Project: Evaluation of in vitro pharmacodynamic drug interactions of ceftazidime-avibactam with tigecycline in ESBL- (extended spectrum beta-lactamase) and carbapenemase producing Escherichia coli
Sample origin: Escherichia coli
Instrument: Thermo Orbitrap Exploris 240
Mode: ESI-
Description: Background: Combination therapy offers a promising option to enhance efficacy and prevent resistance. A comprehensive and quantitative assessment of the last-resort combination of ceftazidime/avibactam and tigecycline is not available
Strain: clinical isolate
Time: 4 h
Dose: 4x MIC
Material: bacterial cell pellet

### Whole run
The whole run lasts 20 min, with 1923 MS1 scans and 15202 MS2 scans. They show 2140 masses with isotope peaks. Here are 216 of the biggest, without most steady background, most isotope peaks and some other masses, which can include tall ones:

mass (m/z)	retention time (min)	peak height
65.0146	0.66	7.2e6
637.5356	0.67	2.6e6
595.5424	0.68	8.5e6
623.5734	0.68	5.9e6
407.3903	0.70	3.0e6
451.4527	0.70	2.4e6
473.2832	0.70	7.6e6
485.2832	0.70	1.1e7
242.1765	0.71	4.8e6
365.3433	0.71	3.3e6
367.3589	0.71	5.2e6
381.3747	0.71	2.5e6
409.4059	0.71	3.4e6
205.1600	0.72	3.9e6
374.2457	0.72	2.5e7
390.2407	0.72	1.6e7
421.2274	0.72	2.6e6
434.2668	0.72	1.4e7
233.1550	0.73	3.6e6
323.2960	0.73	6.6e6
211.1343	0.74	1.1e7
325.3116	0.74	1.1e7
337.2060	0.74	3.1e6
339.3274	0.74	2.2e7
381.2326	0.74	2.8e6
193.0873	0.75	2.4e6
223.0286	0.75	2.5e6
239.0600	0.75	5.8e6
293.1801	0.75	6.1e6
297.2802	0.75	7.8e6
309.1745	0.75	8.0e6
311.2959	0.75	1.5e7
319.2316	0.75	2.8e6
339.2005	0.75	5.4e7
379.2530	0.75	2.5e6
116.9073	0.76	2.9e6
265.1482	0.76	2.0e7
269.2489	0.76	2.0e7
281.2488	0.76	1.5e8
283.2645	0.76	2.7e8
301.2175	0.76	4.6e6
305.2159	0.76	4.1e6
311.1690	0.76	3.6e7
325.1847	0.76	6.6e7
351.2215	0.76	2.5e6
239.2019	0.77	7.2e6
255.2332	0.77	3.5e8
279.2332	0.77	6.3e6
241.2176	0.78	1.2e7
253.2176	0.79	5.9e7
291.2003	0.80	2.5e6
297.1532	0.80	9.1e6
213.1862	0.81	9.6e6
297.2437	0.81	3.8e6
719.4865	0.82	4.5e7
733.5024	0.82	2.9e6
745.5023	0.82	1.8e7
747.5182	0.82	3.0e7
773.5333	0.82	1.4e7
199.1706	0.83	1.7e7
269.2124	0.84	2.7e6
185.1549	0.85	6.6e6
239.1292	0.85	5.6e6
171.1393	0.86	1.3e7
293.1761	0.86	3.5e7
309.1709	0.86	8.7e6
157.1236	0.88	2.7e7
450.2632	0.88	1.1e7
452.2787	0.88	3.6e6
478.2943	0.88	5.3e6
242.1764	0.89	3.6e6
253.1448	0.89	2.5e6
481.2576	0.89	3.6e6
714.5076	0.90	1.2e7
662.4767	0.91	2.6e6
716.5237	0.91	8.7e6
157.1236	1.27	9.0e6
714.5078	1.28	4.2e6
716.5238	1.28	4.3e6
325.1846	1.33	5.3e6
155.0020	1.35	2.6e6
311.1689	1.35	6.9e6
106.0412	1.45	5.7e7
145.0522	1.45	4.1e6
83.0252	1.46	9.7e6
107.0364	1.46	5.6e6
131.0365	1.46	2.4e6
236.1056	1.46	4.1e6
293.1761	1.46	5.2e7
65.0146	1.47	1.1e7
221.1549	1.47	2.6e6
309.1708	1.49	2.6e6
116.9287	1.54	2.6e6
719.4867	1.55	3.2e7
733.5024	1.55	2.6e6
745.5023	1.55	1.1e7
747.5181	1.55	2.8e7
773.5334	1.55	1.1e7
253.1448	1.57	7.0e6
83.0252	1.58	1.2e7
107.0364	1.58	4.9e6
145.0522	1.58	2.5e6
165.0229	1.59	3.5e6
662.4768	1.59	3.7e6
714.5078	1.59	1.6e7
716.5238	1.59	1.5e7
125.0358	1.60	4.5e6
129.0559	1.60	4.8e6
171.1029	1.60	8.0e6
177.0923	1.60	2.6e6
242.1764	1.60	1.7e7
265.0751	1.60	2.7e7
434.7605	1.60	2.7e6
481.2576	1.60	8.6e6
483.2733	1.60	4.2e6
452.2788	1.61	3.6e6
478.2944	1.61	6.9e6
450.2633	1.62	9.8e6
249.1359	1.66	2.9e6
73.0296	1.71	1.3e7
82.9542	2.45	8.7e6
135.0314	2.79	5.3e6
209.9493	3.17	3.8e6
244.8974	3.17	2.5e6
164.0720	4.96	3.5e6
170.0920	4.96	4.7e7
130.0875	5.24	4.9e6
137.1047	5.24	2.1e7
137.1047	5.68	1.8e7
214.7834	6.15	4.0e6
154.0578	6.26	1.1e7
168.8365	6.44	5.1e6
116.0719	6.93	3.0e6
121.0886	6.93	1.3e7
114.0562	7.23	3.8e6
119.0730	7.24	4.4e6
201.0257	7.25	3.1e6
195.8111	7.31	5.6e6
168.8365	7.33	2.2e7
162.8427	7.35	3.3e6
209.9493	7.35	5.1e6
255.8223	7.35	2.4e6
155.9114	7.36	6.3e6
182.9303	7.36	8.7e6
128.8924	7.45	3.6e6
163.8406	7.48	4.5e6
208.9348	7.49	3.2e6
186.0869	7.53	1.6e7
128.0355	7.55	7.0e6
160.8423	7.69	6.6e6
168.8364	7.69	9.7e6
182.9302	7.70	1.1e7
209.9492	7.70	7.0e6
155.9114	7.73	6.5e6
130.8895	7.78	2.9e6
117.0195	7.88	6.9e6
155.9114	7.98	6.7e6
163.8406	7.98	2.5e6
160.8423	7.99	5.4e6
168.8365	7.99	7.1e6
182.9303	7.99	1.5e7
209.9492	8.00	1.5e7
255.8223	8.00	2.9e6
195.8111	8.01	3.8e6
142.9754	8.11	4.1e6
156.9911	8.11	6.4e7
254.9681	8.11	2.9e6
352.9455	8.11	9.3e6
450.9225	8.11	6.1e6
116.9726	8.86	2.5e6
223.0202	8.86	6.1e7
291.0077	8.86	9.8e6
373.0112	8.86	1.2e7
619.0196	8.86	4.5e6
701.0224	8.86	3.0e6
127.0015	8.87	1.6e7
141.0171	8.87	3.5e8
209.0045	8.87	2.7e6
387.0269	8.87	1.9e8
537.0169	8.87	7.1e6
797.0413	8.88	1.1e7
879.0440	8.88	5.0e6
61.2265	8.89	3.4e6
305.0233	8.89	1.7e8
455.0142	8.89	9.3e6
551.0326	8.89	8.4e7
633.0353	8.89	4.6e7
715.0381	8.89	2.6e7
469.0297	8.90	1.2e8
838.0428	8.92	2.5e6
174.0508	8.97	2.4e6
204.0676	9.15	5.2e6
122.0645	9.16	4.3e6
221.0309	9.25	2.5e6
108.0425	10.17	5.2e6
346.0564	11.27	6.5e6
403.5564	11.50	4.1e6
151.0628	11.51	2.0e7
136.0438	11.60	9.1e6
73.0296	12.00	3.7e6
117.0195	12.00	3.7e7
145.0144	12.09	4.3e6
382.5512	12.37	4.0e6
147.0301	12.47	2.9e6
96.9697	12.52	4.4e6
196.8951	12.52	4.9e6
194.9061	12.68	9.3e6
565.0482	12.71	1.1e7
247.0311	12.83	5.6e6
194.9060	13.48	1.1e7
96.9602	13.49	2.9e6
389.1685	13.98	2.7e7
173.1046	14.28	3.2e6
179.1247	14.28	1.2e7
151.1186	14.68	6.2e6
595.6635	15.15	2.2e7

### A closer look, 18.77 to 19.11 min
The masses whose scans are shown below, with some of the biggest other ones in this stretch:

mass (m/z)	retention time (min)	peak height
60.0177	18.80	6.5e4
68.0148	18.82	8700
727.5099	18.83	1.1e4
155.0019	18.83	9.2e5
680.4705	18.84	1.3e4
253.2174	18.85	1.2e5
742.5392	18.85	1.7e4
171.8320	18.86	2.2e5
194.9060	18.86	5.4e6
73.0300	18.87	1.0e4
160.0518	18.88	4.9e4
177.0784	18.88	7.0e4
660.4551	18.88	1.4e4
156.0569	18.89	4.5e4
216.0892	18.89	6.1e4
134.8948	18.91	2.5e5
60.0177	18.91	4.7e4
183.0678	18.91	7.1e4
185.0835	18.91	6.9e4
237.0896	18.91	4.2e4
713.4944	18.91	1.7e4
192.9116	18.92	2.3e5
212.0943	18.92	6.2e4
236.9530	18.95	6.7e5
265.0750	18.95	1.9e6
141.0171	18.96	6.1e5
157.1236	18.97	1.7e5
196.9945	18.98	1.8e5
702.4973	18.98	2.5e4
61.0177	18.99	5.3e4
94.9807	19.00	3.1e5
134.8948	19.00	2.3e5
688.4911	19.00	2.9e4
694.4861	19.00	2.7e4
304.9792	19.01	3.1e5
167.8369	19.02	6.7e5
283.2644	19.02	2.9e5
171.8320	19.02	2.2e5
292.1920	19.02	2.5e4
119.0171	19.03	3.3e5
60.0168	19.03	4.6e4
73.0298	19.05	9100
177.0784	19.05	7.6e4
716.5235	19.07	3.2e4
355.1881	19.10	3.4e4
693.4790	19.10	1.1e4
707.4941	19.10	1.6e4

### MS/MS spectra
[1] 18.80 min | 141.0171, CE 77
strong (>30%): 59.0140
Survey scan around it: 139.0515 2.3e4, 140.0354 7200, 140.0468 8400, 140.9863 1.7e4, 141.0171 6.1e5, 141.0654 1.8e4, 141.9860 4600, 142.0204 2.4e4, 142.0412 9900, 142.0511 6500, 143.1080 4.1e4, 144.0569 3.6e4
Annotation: Ion formula probably C4H6NaO4-. Another ion of the same compound would help confirm this. Estimated probability 0.83.
Peak formulas, by exact mass: 59.0140 C2H3O2- (C2H3NaO2 lost)

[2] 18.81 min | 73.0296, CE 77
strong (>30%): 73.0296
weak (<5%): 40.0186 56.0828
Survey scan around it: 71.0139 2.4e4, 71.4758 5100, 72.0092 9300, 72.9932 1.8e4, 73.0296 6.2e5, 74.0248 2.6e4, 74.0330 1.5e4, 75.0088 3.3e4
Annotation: Ion formula probably C3H5O2-. This scan alone may not settle the call.

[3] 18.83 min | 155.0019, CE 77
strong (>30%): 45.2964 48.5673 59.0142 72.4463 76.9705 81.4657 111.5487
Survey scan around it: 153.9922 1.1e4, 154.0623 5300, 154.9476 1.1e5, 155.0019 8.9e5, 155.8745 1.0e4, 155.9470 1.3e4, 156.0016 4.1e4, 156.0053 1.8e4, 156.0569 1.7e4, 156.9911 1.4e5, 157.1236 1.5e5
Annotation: Ion formula probably C3H7O5S-.

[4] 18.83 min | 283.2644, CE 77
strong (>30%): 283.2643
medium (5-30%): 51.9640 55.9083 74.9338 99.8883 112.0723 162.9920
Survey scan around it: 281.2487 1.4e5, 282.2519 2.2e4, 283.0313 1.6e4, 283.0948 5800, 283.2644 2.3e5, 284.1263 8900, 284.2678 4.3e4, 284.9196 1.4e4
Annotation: Ion formula probably C18H35O2-.

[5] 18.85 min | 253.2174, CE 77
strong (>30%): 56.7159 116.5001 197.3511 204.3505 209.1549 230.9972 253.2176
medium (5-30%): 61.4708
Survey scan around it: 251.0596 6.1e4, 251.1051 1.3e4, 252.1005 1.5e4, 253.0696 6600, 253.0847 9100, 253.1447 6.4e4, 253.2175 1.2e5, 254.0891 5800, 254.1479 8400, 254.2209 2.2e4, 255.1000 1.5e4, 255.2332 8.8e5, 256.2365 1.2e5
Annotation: The ion is C16H29O2-. This scan alone may not settle the call. Much of the strong signal is not assigned to this ion.

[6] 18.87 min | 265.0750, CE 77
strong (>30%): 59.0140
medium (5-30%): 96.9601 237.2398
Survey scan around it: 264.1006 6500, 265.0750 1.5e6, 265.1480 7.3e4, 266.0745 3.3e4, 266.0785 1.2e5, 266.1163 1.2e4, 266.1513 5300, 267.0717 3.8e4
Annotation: Ion formula probably C10H17O6S-. This scan alone may not settle the call. Estimated probability 0.87.
Peak formulas, by exact mass: 96.9601 HO4S- | 59.0140 C2H3O2-

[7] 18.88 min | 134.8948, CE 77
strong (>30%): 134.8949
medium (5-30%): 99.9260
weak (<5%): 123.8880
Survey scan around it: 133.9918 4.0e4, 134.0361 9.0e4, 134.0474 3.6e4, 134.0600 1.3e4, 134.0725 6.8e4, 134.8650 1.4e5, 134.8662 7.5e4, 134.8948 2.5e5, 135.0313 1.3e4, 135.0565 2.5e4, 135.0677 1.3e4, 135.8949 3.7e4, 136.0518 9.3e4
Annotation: Likely inorganic or metal-containing ion. This scan alone may not settle the call. Estimated probability 0.78. The spectrum may be mixed.

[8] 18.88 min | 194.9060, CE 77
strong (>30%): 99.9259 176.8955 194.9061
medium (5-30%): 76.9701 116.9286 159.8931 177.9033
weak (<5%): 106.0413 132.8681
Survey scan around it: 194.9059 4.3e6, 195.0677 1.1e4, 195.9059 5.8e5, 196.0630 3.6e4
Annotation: Likely inorganic or metal-containing ion. Estimated probability 0.80.

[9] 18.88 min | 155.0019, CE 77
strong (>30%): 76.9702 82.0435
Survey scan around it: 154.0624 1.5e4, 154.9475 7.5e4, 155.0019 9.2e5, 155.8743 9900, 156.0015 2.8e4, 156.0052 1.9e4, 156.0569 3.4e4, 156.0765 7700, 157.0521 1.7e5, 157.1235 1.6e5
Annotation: The ion is C3H7O5S-. This scan alone may not settle the call. Estimated probability 0.92.
Peak formulas, by exact mass: 76.9702 CHO2S- (C2H6O3 lost)

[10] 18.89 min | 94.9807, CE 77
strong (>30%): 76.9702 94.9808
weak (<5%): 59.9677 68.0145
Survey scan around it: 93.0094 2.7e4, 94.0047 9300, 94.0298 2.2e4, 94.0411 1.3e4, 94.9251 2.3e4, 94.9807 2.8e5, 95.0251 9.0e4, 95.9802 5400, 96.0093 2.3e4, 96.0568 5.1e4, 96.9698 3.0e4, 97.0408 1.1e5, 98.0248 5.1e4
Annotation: CH3O3S-; most likely CH4O3S as [M-H]-. No structure assigned. This scan alone may not settle the call. Estimated probability 0.78.
Peak formulas, by exact mass: 94.9808 precursor | 76.9702 CHO2S- (H2O lost)
Possible structures for CH4O3S [M-H]- (probability): Methanesulfonic acid, CS(=O)(=O)O, p=29% | C=S(=O)(O)O, p=5% | hydroxymethanesulfinic acid, O=S(O)CO, p=3% | none of these, p=63%

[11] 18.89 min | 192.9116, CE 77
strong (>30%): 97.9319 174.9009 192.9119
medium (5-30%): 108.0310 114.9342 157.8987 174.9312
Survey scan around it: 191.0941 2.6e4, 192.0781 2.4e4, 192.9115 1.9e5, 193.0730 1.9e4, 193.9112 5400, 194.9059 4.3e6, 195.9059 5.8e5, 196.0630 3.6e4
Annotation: Likely inorganic or metal-containing ion. This scan alone may not settle the call. Estimated probability 0.78.

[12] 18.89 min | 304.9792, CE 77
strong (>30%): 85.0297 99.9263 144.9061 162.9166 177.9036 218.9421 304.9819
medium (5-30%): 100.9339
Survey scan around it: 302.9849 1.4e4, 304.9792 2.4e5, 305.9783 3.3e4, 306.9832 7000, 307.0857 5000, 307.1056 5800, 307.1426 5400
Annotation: Likely inorganic or metal-containing ion. Estimated probability 0.80.

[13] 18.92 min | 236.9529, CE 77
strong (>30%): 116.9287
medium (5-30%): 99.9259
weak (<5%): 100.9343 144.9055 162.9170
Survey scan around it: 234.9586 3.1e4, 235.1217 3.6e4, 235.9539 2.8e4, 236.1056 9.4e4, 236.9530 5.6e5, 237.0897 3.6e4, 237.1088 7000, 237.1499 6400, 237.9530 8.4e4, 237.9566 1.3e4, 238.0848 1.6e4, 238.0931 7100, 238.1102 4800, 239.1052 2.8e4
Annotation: Likely inorganic or metal-containing ion. This scan alone may not settle the call. Estimated probability 0.78.

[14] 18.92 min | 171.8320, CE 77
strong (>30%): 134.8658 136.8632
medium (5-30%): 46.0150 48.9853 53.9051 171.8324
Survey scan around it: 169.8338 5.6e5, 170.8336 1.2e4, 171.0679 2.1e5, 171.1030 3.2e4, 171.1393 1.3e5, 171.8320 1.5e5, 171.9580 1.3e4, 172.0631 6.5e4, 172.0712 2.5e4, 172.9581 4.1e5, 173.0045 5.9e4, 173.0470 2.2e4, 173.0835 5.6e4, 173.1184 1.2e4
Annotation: Likely inorganic or metal-containing ion. This scan alone may not settle the call. Estimated probability 0.78.

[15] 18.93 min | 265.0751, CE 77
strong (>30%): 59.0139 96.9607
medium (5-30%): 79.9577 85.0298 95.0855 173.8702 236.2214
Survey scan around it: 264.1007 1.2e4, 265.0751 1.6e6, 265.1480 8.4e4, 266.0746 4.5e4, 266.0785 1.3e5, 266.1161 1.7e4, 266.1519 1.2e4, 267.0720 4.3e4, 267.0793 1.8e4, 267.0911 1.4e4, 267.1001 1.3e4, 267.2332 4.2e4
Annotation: The ion is C10H17O6S-. This scan alone may not settle the call. Estimated probability 0.93.
Peak formulas, by exact mass: 96.9607 HO4S- | 85.0298 C4H5O2- | 59.0139 C2H3O2-

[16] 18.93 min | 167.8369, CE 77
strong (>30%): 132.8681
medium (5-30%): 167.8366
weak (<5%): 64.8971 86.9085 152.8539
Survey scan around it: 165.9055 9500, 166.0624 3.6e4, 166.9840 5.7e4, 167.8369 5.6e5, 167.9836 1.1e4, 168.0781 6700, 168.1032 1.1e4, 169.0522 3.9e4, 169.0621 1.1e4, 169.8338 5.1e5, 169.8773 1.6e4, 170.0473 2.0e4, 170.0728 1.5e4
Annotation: Likely inorganic or metal-containing ion. Estimated probability 0.65.

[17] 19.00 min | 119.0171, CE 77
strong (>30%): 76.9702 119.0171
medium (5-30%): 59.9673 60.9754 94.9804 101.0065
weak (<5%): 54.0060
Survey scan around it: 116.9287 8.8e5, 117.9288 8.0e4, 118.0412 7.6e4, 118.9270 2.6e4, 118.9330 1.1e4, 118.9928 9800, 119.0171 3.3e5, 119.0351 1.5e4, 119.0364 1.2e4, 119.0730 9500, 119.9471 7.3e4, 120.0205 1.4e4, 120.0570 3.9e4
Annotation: Ion formula probably C4H7O2S-. Estimated probability 0.51. Class: Sulfonyls.
Peak formulas, by exact mass: 119.0171 precursor | 101.0065 C4H5OS- (H2O lost) | 76.9702 CHO2S- (C3H6 lost) | 60.9754 CHOS- (C3H6O lost)

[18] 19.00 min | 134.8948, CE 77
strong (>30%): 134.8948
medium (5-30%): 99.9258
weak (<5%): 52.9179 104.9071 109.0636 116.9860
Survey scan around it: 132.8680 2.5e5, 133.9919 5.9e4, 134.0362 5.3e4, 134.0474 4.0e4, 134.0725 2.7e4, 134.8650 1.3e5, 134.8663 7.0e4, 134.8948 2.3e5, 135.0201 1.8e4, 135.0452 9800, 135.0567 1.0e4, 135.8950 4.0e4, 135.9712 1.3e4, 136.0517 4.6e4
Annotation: Likely inorganic or metal-containing ion. This scan alone may not settle the call. Estimated probability 0.78. The spectrum may be mixed.

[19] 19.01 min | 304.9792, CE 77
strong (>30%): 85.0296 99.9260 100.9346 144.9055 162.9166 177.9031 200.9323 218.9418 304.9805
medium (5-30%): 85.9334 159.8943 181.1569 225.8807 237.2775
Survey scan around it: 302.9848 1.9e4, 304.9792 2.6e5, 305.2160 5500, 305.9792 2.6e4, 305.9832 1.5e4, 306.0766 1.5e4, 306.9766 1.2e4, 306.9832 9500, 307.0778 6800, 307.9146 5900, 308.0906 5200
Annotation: Likely inorganic or metal-containing ion. Estimated probability 0.80.

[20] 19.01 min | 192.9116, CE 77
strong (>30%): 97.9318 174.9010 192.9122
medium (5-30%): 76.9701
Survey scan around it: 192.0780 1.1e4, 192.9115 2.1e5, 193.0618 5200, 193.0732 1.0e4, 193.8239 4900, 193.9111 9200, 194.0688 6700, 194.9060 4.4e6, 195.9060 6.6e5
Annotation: Likely inorganic or metal-containing ion. This scan alone may not settle the call. Estimated probability 0.78.

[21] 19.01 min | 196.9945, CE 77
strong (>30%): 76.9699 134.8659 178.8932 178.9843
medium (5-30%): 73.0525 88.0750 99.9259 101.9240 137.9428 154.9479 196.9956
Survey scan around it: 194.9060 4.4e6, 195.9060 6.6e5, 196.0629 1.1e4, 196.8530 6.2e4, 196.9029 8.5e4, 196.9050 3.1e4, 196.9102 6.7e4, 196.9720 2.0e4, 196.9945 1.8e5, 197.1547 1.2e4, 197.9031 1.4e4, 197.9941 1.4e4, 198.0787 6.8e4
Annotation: Likely inorganic or metal-containing ion. Estimated probability 0.80. The spectrum may be mixed.

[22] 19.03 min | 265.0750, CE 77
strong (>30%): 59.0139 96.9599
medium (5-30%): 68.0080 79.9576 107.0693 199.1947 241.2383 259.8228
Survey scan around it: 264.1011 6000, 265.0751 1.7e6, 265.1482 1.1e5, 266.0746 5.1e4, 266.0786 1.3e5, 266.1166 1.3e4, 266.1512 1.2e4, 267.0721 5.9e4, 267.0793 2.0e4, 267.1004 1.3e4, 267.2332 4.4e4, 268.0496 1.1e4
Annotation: The ion is C10H17O6S-. This scan alone may not settle the call. Estimated probability 0.93.
Peak formulas, by exact mass: 96.9599 HO4S- | 59.0139 C2H3O2-

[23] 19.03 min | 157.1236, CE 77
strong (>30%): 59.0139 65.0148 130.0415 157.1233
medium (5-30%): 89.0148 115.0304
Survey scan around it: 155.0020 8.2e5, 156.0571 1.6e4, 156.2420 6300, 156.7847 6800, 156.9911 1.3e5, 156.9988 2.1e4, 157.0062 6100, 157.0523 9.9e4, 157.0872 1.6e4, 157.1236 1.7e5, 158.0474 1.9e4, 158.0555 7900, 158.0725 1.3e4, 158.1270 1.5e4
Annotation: C9H17O2-; most likely C9H18O2 as [M-H]-. No structure assigned. The spectrum may be mixed.

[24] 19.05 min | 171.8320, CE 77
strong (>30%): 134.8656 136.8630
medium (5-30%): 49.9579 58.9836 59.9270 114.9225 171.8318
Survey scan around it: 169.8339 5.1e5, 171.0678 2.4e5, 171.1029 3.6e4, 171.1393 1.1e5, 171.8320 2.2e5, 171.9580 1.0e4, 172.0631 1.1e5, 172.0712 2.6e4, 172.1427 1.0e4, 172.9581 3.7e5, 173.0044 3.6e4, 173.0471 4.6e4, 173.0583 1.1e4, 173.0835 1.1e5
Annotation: Likely inorganic or metal-containing ion. This scan alone may not settle the call. Estimated probability 0.78.

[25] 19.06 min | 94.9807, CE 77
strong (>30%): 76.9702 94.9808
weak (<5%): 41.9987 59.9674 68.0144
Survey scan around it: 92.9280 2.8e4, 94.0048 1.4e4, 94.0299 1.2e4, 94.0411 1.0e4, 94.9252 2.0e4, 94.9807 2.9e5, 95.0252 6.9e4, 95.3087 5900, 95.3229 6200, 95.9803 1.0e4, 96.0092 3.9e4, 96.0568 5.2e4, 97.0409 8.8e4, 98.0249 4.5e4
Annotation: CH3O3S-; most likely CH4O3S as [M-H]-. No structure assigned. This scan alone may not settle the call. Estimated probability 0.78.
Peak formulas, by exact mass: 94.9808 precursor | 76.9702 CHO2S- (H2O lost)
Possible structures for CH4O3S [M-H]- (probability): Methanesulfonic acid, CS(=O)(=O)O, p=29% | C=S(=O)(O)O, p=4% | none of these, p=67%

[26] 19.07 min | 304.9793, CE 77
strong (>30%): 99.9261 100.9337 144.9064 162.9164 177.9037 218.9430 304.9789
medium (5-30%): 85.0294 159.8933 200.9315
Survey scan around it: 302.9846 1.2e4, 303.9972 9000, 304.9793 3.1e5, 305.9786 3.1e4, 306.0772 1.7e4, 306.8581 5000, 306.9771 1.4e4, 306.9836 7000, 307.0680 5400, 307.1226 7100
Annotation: Likely inorganic or metal-containing ion. Estimated probability 0.80.

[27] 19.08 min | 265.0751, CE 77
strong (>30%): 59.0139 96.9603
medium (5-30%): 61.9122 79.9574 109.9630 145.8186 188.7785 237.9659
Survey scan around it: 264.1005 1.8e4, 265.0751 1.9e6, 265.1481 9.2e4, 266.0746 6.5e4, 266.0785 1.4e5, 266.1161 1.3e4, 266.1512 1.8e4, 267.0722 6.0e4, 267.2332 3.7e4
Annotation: The ion is C10H17O6S-. This scan alone may not settle the call. Estimated probability 0.91.
Peak formulas, by exact mass: 96.9603 HO4S- | 59.0139 C2H3O2-

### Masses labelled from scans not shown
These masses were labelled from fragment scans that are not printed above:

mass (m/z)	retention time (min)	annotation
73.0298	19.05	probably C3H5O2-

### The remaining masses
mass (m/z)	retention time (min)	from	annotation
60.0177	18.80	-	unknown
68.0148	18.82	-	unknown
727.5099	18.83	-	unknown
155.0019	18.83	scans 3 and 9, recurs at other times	tentatively C3H7O5S- (perhaps background, or a peak's tail)
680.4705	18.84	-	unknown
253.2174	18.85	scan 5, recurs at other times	probably C16H29O2- (the spectrum may be mixed) (perhaps background, or a peak's tail)
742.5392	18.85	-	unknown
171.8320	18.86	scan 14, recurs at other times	probably an inorganic or metal-containing ion (perhaps background, or a peak's tail)
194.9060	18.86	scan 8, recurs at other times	probably an inorganic or metal-containing ion (perhaps background, or a peak's tail)
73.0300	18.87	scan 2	tentatively C3H5O2-
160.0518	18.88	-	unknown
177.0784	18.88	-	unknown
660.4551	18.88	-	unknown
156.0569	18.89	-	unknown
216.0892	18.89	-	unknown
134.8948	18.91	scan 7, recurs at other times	probably an inorganic or metal-containing ion (perhaps background, or a peak's tail)
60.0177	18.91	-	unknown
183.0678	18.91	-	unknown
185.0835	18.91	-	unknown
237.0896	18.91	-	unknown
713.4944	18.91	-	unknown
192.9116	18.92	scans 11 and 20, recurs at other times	probably an inorganic or metal-containing ion (perhaps background, or a peak's tail)
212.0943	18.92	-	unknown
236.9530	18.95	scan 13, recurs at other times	probably an inorganic or metal-containing ion (perhaps background, or a peak's tail)
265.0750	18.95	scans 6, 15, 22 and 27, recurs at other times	tentatively C10H17O6S- (perhaps background, or a peak's tail)
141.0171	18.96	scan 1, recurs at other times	tentatively C4H6NaO4- (perhaps background, or a peak's tail)
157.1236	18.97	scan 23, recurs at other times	probably C9H18O2 [M-H]- (the spectrum may be mixed) (perhaps background, or a peak's tail)
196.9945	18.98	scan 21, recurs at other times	probably an inorganic or metal-containing ion (perhaps background, or a peak's tail)
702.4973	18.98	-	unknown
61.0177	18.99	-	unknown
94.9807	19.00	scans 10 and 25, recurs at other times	probably CH4O3S [M-H]- (perhaps background, or a peak's tail)
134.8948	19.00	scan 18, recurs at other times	probably an inorganic or metal-containing ion (perhaps background, or a peak's tail)
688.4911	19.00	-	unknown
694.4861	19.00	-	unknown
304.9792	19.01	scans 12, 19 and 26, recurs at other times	probably an inorganic or metal-containing ion (perhaps background, or a peak's tail)
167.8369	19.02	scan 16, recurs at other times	probably an inorganic or metal-containing ion (perhaps background, or a peak's tail)
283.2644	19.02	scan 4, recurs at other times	tentatively C18H35O2- (perhaps background, or a peak's tail)
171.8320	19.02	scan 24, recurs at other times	probably an inorganic or metal-containing ion (perhaps background, or a peak's tail)
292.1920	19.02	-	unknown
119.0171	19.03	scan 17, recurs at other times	tentatively C4H7O2S- (perhaps background, or a peak's tail)
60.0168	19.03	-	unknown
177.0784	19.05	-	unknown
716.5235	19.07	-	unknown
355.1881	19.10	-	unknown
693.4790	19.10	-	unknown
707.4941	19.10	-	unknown